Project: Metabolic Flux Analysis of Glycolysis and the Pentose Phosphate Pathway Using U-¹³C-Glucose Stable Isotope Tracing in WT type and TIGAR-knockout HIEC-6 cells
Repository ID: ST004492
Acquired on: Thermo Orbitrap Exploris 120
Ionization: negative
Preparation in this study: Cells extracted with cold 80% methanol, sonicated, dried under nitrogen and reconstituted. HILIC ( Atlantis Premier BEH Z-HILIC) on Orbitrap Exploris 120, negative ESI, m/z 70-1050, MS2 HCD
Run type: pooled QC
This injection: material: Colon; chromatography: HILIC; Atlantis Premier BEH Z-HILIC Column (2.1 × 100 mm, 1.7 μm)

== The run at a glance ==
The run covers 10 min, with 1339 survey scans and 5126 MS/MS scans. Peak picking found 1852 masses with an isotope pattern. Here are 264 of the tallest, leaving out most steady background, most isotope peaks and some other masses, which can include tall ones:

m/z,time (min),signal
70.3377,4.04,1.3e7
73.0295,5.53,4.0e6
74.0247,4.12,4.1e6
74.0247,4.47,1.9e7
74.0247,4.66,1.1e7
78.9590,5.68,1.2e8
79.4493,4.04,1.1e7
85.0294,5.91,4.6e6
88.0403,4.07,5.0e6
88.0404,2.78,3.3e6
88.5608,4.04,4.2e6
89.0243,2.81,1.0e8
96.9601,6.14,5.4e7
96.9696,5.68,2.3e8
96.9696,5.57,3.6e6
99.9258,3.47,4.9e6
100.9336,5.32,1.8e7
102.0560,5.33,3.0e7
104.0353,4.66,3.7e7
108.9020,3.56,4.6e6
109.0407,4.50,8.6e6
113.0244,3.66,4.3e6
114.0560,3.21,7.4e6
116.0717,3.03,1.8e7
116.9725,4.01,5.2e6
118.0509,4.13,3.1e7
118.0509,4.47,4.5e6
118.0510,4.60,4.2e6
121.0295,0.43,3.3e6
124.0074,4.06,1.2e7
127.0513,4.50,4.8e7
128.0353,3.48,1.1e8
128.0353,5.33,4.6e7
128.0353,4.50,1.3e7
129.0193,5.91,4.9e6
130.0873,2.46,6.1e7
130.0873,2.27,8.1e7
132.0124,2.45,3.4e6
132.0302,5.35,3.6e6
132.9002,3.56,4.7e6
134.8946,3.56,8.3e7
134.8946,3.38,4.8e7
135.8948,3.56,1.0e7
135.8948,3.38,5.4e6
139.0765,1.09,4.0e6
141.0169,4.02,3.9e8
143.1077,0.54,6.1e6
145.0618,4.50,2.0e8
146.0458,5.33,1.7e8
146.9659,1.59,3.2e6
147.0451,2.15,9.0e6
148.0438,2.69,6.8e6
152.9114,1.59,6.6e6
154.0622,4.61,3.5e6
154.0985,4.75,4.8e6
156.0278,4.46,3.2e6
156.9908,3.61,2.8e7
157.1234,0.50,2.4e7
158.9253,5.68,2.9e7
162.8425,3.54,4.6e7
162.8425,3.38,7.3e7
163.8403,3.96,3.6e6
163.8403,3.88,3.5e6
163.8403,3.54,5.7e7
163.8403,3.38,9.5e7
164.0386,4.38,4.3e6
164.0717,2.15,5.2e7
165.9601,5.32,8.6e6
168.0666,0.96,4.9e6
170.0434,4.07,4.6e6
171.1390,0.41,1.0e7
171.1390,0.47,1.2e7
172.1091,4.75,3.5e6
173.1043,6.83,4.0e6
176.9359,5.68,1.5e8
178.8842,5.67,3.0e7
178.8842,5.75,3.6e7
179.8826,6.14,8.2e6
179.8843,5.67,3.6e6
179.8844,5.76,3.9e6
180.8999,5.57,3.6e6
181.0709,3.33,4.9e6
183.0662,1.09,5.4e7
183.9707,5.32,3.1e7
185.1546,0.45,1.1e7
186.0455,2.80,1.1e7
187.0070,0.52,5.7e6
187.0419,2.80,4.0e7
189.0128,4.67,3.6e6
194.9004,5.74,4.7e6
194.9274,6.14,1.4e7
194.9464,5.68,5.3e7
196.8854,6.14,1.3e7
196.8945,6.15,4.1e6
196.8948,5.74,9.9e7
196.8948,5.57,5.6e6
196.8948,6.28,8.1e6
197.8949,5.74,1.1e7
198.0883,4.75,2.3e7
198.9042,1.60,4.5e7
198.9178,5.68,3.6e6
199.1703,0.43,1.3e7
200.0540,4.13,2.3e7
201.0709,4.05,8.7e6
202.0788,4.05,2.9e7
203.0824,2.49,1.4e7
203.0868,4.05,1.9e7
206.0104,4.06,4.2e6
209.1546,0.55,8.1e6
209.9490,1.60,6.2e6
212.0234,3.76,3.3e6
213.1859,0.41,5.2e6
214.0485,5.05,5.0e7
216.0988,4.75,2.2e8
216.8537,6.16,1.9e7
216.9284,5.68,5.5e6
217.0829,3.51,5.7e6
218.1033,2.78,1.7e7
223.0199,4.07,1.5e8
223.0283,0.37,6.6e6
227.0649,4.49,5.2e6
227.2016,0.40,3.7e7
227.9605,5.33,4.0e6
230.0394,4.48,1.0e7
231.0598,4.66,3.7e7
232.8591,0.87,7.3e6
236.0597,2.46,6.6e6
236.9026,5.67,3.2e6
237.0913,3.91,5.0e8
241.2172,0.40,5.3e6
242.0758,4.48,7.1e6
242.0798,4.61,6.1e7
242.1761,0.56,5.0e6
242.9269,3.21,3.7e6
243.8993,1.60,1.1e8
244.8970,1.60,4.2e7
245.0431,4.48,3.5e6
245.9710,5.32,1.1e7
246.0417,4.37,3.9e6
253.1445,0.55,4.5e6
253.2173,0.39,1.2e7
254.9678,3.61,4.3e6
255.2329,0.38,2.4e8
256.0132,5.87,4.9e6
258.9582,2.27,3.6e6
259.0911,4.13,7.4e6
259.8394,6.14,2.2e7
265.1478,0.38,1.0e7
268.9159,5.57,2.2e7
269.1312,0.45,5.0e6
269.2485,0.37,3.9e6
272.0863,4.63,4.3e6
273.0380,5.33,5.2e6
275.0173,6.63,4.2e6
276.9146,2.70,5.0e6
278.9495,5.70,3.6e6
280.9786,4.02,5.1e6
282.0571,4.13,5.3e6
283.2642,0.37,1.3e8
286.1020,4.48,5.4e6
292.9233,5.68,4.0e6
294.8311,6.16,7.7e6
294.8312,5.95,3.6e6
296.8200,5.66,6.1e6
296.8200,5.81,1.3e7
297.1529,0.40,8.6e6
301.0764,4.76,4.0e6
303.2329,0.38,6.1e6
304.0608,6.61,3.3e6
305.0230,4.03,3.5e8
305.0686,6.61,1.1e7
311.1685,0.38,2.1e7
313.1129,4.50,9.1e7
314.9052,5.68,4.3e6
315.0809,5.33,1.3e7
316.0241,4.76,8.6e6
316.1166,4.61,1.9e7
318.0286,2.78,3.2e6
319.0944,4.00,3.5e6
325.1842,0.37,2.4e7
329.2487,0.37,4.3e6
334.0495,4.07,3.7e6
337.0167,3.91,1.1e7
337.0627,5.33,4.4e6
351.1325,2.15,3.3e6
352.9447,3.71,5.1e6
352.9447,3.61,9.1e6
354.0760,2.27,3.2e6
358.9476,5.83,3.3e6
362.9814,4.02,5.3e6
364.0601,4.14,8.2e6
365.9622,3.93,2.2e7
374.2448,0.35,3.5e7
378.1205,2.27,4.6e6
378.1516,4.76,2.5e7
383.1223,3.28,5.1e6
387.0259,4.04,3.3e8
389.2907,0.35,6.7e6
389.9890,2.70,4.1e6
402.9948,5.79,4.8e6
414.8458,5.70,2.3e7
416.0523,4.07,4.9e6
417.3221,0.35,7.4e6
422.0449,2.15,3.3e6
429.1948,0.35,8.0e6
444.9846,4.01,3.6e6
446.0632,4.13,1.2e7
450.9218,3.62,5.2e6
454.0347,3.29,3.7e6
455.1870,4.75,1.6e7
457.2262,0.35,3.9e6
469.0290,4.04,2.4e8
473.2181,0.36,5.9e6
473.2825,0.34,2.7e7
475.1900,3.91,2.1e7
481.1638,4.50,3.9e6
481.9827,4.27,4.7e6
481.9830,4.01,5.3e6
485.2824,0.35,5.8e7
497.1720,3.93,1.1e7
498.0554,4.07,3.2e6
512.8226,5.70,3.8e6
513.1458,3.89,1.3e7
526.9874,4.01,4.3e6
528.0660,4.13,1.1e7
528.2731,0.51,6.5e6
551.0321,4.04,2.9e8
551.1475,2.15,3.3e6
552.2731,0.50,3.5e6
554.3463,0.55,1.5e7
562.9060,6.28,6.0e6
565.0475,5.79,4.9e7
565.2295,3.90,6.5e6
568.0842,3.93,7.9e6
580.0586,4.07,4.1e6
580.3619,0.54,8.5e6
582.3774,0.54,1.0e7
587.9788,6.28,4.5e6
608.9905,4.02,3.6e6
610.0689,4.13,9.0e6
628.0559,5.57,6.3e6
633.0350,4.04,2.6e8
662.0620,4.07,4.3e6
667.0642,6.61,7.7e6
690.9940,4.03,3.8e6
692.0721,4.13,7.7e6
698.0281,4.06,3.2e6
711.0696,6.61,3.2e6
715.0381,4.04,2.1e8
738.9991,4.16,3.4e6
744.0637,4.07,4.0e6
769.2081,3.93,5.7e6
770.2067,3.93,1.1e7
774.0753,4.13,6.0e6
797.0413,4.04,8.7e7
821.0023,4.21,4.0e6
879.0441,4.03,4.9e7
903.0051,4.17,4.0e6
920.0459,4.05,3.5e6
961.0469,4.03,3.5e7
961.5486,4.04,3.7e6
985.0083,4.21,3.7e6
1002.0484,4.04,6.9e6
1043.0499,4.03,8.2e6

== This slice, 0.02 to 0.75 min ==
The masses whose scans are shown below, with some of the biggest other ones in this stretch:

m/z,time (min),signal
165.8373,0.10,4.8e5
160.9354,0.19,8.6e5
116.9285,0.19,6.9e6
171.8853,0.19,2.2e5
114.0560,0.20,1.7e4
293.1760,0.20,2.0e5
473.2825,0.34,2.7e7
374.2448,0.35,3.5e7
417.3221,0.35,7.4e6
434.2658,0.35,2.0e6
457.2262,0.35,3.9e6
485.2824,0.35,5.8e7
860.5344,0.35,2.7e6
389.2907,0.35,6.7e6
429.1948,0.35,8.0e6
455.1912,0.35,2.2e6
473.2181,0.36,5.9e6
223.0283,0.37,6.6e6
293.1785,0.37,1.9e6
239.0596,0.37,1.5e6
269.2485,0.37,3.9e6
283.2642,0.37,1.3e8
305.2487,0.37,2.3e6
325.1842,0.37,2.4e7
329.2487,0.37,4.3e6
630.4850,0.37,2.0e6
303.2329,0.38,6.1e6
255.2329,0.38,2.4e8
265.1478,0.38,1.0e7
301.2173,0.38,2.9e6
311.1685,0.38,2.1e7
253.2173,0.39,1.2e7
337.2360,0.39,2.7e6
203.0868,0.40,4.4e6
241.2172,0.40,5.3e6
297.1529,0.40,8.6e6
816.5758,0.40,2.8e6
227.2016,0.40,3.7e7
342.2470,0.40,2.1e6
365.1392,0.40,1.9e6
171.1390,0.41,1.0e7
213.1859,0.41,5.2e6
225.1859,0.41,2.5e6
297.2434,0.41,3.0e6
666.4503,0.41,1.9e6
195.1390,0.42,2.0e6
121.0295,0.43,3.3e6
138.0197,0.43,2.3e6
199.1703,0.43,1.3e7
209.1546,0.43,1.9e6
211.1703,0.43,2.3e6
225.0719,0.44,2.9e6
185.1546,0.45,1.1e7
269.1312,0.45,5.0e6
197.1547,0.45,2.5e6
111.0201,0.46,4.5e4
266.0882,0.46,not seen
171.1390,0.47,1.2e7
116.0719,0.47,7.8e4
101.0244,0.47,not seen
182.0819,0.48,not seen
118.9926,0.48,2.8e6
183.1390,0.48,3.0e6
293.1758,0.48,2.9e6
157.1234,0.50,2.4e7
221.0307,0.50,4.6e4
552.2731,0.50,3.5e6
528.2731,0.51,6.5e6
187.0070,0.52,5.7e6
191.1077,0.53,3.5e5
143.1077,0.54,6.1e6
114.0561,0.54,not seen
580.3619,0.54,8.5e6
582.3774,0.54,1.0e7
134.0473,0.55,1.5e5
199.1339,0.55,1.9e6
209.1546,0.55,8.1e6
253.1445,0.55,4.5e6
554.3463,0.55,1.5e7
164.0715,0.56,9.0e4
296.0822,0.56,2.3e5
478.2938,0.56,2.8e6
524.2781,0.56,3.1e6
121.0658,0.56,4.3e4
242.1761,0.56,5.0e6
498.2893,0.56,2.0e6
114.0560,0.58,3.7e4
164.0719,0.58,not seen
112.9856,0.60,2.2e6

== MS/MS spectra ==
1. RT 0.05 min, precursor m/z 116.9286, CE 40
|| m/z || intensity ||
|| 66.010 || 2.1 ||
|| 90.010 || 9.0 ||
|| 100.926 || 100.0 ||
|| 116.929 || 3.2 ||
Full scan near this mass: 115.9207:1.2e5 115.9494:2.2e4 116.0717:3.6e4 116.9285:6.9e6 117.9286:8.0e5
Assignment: Likely inorganic or metal-containing ion.

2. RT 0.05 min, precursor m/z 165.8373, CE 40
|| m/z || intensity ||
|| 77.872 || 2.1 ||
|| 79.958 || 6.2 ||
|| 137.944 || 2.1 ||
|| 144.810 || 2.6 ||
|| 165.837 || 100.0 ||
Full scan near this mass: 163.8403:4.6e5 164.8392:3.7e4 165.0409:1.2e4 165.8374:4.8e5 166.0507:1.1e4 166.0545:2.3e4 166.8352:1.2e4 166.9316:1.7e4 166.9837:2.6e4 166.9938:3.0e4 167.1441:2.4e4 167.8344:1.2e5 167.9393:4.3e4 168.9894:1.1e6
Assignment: Likely inorganic or metal-containing ion.

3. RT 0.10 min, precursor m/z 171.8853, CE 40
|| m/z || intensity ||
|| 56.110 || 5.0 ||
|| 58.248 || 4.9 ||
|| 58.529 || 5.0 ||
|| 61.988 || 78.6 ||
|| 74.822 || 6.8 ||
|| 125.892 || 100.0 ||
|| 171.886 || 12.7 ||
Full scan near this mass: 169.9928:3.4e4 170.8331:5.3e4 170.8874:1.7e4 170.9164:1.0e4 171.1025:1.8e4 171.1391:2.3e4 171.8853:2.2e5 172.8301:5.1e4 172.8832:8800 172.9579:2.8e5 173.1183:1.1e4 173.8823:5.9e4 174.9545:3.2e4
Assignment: Likely inorganic or metal-containing ion. A better scan would help confirm this.

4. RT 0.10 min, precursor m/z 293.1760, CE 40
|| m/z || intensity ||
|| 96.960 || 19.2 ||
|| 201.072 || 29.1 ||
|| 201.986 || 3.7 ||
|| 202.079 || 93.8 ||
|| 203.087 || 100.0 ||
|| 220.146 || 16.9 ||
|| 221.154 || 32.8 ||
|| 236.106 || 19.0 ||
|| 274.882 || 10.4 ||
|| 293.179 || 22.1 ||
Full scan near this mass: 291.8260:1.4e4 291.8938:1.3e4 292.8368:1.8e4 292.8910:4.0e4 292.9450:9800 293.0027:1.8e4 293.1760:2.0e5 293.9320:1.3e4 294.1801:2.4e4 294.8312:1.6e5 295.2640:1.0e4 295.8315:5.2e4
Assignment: Tentative composition C17H25O4-. Some main peaks are unassigned, so the spectrum may be mixed.

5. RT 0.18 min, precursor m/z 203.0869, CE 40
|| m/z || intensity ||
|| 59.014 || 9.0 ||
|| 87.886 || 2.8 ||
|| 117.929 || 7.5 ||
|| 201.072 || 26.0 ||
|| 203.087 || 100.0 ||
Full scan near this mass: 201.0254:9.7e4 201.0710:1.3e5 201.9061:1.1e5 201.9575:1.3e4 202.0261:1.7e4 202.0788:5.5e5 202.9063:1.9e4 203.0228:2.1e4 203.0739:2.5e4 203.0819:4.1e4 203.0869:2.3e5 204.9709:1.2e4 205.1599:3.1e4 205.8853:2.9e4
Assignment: Tentative composition C16H11-.

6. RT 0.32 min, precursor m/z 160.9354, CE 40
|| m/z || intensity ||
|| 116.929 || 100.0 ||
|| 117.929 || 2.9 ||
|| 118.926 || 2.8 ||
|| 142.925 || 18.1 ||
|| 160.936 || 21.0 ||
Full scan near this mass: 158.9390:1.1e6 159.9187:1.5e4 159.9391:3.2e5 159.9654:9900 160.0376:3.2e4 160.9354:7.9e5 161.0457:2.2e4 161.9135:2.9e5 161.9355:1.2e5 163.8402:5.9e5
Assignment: Likely inorganic or metal-containing ion.

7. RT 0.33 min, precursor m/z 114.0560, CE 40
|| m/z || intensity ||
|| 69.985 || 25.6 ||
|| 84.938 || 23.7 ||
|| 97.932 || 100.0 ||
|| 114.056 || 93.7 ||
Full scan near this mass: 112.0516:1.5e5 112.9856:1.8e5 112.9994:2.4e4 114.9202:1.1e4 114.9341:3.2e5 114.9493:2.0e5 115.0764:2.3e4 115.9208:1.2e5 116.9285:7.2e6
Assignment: Ion formula C5H8NO2-; adduct and structure open. Some main peaks are unassigned, so the spectrum may be mixed.

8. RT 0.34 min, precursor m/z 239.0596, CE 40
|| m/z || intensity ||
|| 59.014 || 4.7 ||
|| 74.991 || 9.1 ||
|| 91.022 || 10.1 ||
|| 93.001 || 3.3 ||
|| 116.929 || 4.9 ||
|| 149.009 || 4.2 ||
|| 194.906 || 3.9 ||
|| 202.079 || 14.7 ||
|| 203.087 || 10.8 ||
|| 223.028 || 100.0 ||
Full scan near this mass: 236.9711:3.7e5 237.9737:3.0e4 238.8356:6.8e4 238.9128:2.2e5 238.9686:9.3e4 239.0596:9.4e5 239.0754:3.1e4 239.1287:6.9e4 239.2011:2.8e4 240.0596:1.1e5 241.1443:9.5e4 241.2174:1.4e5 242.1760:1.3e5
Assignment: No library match. Tentative formulas, best first: C8H15O6S-, score 0.62. Top candidate: [M-H]- of C8H16O6S. Assuming C8H15O6S-: fragments: 223.028 C7H11O6S-, 149.009 C4H5O6-, 91.022 C3H7OS-, 74.991 C2H3OS-, 59.014 C2H3O2-.

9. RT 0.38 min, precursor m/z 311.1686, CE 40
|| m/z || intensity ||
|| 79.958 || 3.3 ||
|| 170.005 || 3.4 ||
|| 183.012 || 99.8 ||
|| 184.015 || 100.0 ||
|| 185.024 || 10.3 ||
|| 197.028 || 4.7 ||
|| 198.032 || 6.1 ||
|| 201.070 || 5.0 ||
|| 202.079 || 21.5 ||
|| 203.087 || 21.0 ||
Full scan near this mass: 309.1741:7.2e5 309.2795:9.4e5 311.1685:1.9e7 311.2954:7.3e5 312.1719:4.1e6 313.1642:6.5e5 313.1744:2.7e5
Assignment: Likely formula C17H28O3S ([M-H]-, ion C17H27O3S-). Some main peaks are unassigned, so the spectrum may be mixed.

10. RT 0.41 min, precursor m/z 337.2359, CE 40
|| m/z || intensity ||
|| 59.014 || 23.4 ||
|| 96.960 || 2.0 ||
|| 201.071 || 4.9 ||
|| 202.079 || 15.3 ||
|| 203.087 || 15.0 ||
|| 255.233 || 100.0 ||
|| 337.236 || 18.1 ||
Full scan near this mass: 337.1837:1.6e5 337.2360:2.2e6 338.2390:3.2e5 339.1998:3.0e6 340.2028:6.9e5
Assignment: Tentative composition C18H34NaO4-. Another ion of the same compound would help confirm this.
Fragment ions: m/z 59.014 C2H3O2- | m/z 255.233 C16H31O2- (C2H3NaO2 lost) | m/z 337.236 C18H34NaO4- precursor

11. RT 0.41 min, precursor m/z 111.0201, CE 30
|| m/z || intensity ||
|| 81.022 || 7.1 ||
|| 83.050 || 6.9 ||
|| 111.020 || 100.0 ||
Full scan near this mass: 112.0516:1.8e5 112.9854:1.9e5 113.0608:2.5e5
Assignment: Likely formula C4H4N2O2 ([M-H]-, ion C4H3N2O2-).

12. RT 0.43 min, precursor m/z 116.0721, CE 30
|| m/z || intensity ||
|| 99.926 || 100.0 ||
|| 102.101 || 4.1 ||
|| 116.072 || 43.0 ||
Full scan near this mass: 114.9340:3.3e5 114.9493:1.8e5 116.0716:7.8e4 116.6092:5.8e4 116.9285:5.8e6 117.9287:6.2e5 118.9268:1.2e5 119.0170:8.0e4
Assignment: Tentative composition C5H10NO2-. A better scan would help confirm this.

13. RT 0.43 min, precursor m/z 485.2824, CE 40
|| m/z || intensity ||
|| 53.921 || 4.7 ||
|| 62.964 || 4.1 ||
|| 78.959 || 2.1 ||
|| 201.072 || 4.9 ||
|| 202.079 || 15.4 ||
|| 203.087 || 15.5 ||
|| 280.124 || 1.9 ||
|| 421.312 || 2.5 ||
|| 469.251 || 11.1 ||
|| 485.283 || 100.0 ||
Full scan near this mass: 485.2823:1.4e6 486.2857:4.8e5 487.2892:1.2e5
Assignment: Tentative composition C29H42O4P-.
Fragment ions: m/z 78.959 O3P- | m/z 280.124 C15H21O3P-• | m/z 469.251 C28H38O4P- (CH4 lost) | m/z 485.283 C29H42O4P- precursor
Candidates for C29H43O4P [M-H]-, with the chance of each: CC(C)(C)c1cc2c(c(C(C)(C)C)c1)OP(=O)(O)Oc1c(cc(C(C)(C)C)cc1C(C)(C)C)C2, p=34% | something else, p=66%

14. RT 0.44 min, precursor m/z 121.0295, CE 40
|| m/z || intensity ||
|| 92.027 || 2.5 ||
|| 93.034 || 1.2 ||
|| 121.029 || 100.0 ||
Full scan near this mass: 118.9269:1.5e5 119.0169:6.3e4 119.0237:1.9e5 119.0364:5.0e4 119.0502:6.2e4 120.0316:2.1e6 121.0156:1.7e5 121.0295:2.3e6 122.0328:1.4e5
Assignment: Tentatively 4-hydroxybenzaldehyde, O=Cc1ccc(O)cc1 (C7H6O2, [M-H]-).
Fragment ions: m/z 92.027 C6H4O-• | m/z 93.034 C6H5O- (CO lost) | m/z 121.029 C7H5O2- precursor
Candidates for C7H6O2 [M-H]-, with the chance of each: 4-hydroxybenzaldehyde, O=Cc1ccc(O)cc1, p=63% | 3-Hydroxybenzaldehyde, O=Cc1cccc(O)c1, p=15% | 5-(hydroxymethylidene)cyclopenta-1,3-diene-1-carbaldehyde, O=CC1=CC=CC1=CO, p=3% | something else, p=19%

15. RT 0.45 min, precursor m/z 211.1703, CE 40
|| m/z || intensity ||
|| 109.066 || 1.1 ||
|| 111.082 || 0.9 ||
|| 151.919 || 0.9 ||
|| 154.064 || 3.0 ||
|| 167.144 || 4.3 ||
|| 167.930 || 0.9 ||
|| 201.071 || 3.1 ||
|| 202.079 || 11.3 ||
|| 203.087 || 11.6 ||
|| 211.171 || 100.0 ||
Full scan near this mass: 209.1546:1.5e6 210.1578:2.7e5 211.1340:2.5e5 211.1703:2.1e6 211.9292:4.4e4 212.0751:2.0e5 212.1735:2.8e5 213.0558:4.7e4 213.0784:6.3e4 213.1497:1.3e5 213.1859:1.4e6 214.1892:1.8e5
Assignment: Tentative composition C13H23O2-.

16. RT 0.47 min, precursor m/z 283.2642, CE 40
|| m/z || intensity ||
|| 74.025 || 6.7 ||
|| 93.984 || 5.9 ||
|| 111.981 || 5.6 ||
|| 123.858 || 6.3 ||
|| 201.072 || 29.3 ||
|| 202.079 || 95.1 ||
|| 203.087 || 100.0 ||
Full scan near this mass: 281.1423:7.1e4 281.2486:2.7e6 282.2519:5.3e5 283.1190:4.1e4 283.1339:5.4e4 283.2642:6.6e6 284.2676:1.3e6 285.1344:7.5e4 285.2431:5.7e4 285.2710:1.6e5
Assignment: Ion formula C18H35O2-; adduct and structure open. Possibly formed in the source. Some main peaks are unassigned, so the spectrum may be mixed.

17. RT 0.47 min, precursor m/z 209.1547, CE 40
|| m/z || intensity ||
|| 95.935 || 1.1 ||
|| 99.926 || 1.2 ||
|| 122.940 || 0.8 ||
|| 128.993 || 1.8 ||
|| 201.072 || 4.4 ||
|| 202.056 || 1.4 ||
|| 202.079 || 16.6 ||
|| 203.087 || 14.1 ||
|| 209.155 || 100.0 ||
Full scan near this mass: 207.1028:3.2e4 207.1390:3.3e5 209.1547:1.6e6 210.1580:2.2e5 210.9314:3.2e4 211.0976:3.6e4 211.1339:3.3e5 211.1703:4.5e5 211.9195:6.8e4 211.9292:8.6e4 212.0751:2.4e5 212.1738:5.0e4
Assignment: Ion formula C13H21O2-; adduct and structure open. Possibly formed in the source.

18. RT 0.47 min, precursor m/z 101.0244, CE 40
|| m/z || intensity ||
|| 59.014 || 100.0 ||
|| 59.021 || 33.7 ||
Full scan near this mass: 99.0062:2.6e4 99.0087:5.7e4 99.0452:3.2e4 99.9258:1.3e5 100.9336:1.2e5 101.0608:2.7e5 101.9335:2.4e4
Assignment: Tentative composition C4H5O3-.
Fragment ions: m/z 59.014 C2H3O2- (C2H2O lost)

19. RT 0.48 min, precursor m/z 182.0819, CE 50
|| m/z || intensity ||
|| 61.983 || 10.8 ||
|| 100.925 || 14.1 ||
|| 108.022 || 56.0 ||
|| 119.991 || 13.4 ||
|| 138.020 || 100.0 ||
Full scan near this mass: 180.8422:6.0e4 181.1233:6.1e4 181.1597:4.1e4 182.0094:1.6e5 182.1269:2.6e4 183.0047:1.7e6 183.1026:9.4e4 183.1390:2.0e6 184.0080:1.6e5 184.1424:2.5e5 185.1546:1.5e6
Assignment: Tentative composition C9H12NO3-.
Fragment ions: m/z 108.022 C6H4O2-• | m/z 138.020 C6H4NO3- (C3H8 lost)
Candidates for C9H13NO3 [M-H]-, with the chance of each: Corbadrine, CC(N)C(O)c1ccc(O)c(O)c1, p=34% | something else, p=66%

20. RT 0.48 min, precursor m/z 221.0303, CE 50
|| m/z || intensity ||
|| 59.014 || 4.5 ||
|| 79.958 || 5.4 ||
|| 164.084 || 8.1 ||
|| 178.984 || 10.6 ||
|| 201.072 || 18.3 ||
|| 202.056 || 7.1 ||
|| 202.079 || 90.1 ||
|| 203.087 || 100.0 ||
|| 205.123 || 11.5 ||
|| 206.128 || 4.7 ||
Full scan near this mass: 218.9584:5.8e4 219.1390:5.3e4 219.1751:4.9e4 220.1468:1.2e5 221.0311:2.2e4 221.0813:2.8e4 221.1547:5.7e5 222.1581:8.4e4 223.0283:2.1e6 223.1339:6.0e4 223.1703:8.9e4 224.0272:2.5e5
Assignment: Tentative composition C7H9O8-. The call may need more than this one scan. The spectrum may be mixed.

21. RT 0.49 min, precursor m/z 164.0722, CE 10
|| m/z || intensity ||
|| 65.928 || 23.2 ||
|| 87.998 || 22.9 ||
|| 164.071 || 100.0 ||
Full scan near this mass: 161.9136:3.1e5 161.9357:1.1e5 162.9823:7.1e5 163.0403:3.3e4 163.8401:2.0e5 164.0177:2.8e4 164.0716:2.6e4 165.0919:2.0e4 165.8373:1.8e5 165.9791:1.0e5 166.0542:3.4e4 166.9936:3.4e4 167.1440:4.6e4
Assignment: Tentative composition C9H10NO2-. A better scan would help confirm this. The spectrum may be mixed.

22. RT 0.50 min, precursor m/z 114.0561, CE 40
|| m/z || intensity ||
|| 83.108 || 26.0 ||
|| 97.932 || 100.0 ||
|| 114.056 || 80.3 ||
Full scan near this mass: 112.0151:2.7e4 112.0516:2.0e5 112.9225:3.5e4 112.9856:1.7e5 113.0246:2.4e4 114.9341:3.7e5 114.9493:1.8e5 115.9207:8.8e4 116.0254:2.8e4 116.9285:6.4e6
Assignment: Tentative composition C5H8NO2-. A better scan would help confirm this.

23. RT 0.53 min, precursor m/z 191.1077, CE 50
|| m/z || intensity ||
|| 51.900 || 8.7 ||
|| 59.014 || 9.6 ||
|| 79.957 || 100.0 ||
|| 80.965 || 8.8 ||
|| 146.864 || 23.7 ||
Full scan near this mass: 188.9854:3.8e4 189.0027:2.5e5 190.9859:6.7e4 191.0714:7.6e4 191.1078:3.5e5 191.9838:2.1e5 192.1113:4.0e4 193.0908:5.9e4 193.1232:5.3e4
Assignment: Tentative composition C12H15O2-. Some main peaks are unassigned, so the spectrum may be mixed.

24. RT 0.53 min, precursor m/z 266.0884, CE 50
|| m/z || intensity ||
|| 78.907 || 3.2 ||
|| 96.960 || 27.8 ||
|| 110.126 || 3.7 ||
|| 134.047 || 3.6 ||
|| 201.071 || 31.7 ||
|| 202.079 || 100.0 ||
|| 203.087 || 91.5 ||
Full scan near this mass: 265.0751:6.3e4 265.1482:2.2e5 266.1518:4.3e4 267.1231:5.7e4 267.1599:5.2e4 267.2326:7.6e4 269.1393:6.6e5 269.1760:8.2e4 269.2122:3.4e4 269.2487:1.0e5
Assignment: Tentative composition C10H12N5O4-. Some main peaks are unassigned, so the spectrum may be mixed.

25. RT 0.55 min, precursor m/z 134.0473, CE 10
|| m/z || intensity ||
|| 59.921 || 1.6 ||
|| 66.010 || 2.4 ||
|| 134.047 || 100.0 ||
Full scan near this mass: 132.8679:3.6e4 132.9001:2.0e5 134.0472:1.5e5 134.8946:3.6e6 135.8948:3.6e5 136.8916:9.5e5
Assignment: Tentatively Adenine, Nc1nc[nH]c2ncnc1-2 (C5H5N5, [M-H]-). A better scan would help confirm this.
Candidates for C5H5N5 [M-H]-, with the chance of each: Adenine, Nc1nc[nH]c2ncnc1-2, p=66% | something else, p=34%

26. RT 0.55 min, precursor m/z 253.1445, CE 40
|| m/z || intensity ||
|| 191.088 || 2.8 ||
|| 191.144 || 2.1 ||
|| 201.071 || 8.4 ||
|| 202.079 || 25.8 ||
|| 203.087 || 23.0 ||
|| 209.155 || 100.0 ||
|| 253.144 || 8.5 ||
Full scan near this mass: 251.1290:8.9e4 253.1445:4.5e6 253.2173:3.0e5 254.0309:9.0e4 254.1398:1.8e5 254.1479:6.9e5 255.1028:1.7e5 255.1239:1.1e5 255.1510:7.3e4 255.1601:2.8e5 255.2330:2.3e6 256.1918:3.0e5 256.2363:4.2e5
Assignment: [M-H]- of C14H22O4; a weak lead is C=C1C(=O)OC(CCCCCCCC)C1C(=O)O or something close to it.
Fragment ions: m/z 209.155 C13H21O2- (CO2 lost) | m/z 253.144 C14H21O4- precursor
Candidates for C14H22O4 [M-H]-, with the chance of each: C=C1C(=O)OC(CCCCCCCC)C1C(=O)O, p=39% | something else, p=61%

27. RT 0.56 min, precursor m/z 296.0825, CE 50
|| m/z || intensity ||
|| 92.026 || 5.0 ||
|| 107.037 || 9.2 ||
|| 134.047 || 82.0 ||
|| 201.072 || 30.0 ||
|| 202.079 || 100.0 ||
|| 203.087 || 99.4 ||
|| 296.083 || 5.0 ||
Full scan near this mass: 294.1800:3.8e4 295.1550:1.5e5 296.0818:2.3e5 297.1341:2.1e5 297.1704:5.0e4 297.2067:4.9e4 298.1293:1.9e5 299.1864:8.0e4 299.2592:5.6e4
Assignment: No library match. No formula scored well. Low-mass fragments fit 134.047 C5H4N5-, 107.037 C4H3N4-. Commonly read as 134.047 (deprotonated adenine), though other structures fit.

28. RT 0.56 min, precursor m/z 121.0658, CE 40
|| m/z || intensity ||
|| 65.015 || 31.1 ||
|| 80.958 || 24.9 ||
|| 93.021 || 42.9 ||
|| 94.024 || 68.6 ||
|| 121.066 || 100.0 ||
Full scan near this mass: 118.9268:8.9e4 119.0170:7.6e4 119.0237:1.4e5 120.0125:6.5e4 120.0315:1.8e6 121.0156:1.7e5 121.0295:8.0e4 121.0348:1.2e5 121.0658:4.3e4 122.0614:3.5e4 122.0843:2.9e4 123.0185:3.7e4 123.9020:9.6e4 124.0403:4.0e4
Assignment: Tentative composition C8H9O-. The spectrum may be mixed.

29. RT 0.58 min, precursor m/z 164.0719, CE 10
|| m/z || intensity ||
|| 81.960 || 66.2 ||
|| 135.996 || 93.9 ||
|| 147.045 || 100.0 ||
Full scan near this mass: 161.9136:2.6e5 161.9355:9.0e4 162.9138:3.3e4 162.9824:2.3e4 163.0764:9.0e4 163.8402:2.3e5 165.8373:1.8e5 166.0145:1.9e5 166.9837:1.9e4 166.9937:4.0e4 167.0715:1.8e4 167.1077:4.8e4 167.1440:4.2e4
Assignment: Likely formula C9H11NO2 ([M-H]-, ion C9H10NO2-).

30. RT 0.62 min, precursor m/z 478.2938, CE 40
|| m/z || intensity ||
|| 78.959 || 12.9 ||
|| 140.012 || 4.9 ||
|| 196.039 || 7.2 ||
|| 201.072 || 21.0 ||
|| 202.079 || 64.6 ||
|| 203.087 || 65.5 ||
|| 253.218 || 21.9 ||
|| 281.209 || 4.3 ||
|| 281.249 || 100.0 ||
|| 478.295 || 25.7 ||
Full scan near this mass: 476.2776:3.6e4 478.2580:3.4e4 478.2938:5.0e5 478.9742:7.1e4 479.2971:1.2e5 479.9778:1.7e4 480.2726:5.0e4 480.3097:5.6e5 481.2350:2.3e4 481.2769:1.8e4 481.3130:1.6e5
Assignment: lysophosphatidylethanolamine; LPE 18:1; C23H46NO7P; [M-H]-.
Fragment ions: m/z 78.959 O3P- | m/z 140.012 C2H7NO4P- | m/z 196.039 C5H11NO5P- | m/z 253.218 C16H29O2- | m/z 281.249 C18H33O2- (C5H12NO5P lost) | m/z 478.295 C23H45NO7P- precursor

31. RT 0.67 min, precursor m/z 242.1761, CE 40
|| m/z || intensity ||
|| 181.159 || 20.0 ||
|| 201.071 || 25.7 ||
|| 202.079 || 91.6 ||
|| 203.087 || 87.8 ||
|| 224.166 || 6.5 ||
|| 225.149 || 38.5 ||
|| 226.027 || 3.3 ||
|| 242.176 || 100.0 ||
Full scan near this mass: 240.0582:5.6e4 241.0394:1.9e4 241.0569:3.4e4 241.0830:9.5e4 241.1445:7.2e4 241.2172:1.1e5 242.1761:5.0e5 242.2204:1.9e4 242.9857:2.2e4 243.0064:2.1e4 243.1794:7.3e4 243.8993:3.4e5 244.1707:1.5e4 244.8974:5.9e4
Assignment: Likely formula C13H25NO3 ([M-H]-, ion C13H24NO3-). Some main peaks are unassigned, so the spectrum may be mixed.

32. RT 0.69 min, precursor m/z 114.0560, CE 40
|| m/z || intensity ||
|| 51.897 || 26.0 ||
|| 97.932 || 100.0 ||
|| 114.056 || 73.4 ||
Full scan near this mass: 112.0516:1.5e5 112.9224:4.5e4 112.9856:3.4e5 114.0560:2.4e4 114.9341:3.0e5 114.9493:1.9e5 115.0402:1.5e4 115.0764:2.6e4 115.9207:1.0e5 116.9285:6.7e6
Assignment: Tentative composition C5H8NO2-. A better scan would help confirm this.

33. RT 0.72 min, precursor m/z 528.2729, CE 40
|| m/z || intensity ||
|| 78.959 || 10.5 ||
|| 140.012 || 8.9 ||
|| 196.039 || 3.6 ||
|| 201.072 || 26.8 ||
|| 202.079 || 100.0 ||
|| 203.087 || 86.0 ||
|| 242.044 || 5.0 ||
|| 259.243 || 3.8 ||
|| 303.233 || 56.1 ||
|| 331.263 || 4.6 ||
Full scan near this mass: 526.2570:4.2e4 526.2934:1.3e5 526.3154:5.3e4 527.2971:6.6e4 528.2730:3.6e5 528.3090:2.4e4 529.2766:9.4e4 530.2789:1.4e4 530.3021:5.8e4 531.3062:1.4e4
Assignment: Tentative composition C26H43NO8P-.
Fragment ions: m/z 78.959 O3P- | m/z 140.012 C2H7NO4P- | m/z 242.044 C6H13NO7P- | m/z 303.233 C20H31O2-
Candidates for C26H44NO8P [M-H]-, with the chance of each: CCCCCC=CCC=CCC=CCC=CCCCC(=O)OC(COC=O)COP(=O)(O)OCCN (in silico), p=13% | CCCCCC=CCC=CCC=CCC=CCCCC(=O)OCC(COP(=O)(O)OCCN)OC=O (in silico), p=3% | something else, p=84%

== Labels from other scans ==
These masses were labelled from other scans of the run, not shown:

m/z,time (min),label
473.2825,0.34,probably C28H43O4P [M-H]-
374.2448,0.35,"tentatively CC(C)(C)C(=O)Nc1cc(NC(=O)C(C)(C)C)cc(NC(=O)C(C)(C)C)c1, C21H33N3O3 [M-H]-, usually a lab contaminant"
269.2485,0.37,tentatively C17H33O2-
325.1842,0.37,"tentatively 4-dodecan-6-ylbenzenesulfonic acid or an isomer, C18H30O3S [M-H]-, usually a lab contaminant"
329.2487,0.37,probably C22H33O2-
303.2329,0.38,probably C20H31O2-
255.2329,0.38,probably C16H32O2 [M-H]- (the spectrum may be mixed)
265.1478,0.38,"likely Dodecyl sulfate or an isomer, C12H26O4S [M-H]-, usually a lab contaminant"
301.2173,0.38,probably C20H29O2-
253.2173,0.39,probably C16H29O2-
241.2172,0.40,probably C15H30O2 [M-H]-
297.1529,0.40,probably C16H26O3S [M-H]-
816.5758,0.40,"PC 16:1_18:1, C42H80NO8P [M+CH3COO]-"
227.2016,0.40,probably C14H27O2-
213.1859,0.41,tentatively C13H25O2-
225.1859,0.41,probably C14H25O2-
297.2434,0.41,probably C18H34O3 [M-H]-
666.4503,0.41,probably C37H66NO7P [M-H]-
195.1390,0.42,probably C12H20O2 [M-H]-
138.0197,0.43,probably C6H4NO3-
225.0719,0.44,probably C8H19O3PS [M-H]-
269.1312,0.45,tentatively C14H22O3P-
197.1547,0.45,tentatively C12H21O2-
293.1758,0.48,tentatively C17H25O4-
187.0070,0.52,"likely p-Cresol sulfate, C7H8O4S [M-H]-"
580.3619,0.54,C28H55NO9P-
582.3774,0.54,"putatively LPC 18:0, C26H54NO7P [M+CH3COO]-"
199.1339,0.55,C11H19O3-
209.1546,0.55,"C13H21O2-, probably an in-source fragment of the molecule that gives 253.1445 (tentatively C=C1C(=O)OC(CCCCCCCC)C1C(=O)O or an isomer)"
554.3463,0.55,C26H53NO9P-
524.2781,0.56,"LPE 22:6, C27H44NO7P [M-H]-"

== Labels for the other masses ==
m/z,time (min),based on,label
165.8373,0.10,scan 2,probably an inorganic or metal-containing ion
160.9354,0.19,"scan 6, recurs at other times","probably an inorganic or metal-containing ion (perhaps background, or a peak's tail)"
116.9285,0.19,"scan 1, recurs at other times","probably an inorganic or metal-containing ion (perhaps background, or a peak's tail)"
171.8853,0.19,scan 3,probably an inorganic or metal-containing ion
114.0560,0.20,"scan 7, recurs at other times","probably C5H8NO2- (the spectrum may be mixed) (perhaps background, or a peak's tail)"
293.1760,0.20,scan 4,tentatively C17H25O4- (the spectrum may be mixed)
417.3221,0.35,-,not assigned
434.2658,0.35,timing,"probably [M+CH3COO]- of the molecule that gives 374.2448 (C21H33N3O3), usually a lab contaminant"
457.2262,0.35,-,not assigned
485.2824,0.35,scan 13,tentatively C29H42O4P-
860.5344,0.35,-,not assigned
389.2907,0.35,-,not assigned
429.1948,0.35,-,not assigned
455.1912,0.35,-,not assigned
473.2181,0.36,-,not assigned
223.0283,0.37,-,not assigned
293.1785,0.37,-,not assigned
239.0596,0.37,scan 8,not assigned
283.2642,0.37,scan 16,probably C18H35O2- (the spectrum may be mixed)
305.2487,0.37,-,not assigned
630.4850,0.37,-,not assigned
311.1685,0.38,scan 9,probably C17H28O3S [M-H]- (the spectrum may be mixed)
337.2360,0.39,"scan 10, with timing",probably [M-H+CH3COONa]- of the molecule that gives 255.2329 (C16H32O2)
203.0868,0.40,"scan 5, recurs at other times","tentatively C16H11- (perhaps background, or a peak's tail)"
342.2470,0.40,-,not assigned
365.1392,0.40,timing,probably [M-H+HCOONa]- of the molecule that gives 297.1529 (C16H26O3S)
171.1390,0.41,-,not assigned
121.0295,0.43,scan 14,"tentatively 4-hydroxybenzaldehyde, C7H6O2 [M-H]-"
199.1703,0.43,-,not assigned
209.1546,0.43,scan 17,probably C13H21O2-
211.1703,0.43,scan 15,tentatively C13H23O2-
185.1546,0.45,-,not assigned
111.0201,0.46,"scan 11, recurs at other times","probably C4H4N2O2 [M-H]- (perhaps background, or a peak's tail)"
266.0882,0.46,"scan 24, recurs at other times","tentatively C10H12N5O4- (the spectrum may be mixed) (not in the survey scan, so doubtful) (perhaps background, or a peak's tail)"
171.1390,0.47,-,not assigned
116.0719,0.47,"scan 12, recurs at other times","tentatively C5H10NO2- (perhaps background, or a peak's tail)"
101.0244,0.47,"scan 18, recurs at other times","tentatively C4H5O3- (not in the survey scan, so doubtful) (perhaps background, or a peak's tail)"
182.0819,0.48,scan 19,"tentatively C9H12NO3- (not in the survey scan, so doubtful)"
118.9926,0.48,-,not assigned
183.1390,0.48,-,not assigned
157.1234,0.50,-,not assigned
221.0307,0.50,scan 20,tentatively C7H9O8- (the spectrum may be mixed)
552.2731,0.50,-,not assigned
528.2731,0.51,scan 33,tentatively C26H43NO8P-
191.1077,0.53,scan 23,tentatively C12H15O2- (the spectrum may be mixed)
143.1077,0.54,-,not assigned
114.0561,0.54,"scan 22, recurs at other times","tentatively C5H8NO2- (not in the survey scan, so doubtful) (perhaps background, or a peak's tail)"
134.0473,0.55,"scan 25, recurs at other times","tentatively Adenine, C5H5N5 [M-H]- (perhaps background, or a peak's tail)"
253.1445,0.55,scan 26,"tentatively C=C1C(=O)OC(CCCCCCCC)C1C(=O)O or an isomer, C14H22O4 [M-H]-"
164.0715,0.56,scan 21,tentatively C9H10NO2- (the spectrum may be mixed)
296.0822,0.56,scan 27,not assigned
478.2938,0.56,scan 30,"LPE 18:1, C23H46NO7P [M-H]-"
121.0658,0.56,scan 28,tentatively C8H9O- (the spectrum may be mixed)
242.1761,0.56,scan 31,probably C13H25NO3 [M-H]- (the spectrum may be mixed)
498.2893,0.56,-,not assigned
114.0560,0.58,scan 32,tentatively C5H8NO2-
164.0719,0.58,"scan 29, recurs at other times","probably C9H11NO2 [M-H]- (not in the survey scan, so doubtful) (perhaps background, or a peak's tail)"
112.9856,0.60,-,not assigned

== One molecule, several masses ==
- At 0.35 min, 2 masses probably come from one molecule, tentatively CC(C)(C)C(=O)Nc1cc(NC(=O)C(C)(C)C)cc(NC(=O)C(C)(C)C)c1 (C21H33N3O3), usually a lab contaminant: 374.2448 [M-H]- and 434.2658 [M+CH3COO]-.
- At 0.38 min, 2 masses probably come from one molecule, C16H32O2: 255.2329 [M-H]- and 337.2360 [M-H+CH3COONa]-.
- At 0.40 min, 2 masses probably come from one molecule, C16H26O3S: 297.1529 [M-H]- and 365.1392 [M-H+HCOONa]-.
- At 0.55 min, 2 masses probably come from one molecule, tentatively C=C1C(=O)OC(CCCCCCCC)C1C(=O)O or an isomer (C14H22O4): 253.1445 [M-H]- and 209.1546 fragment.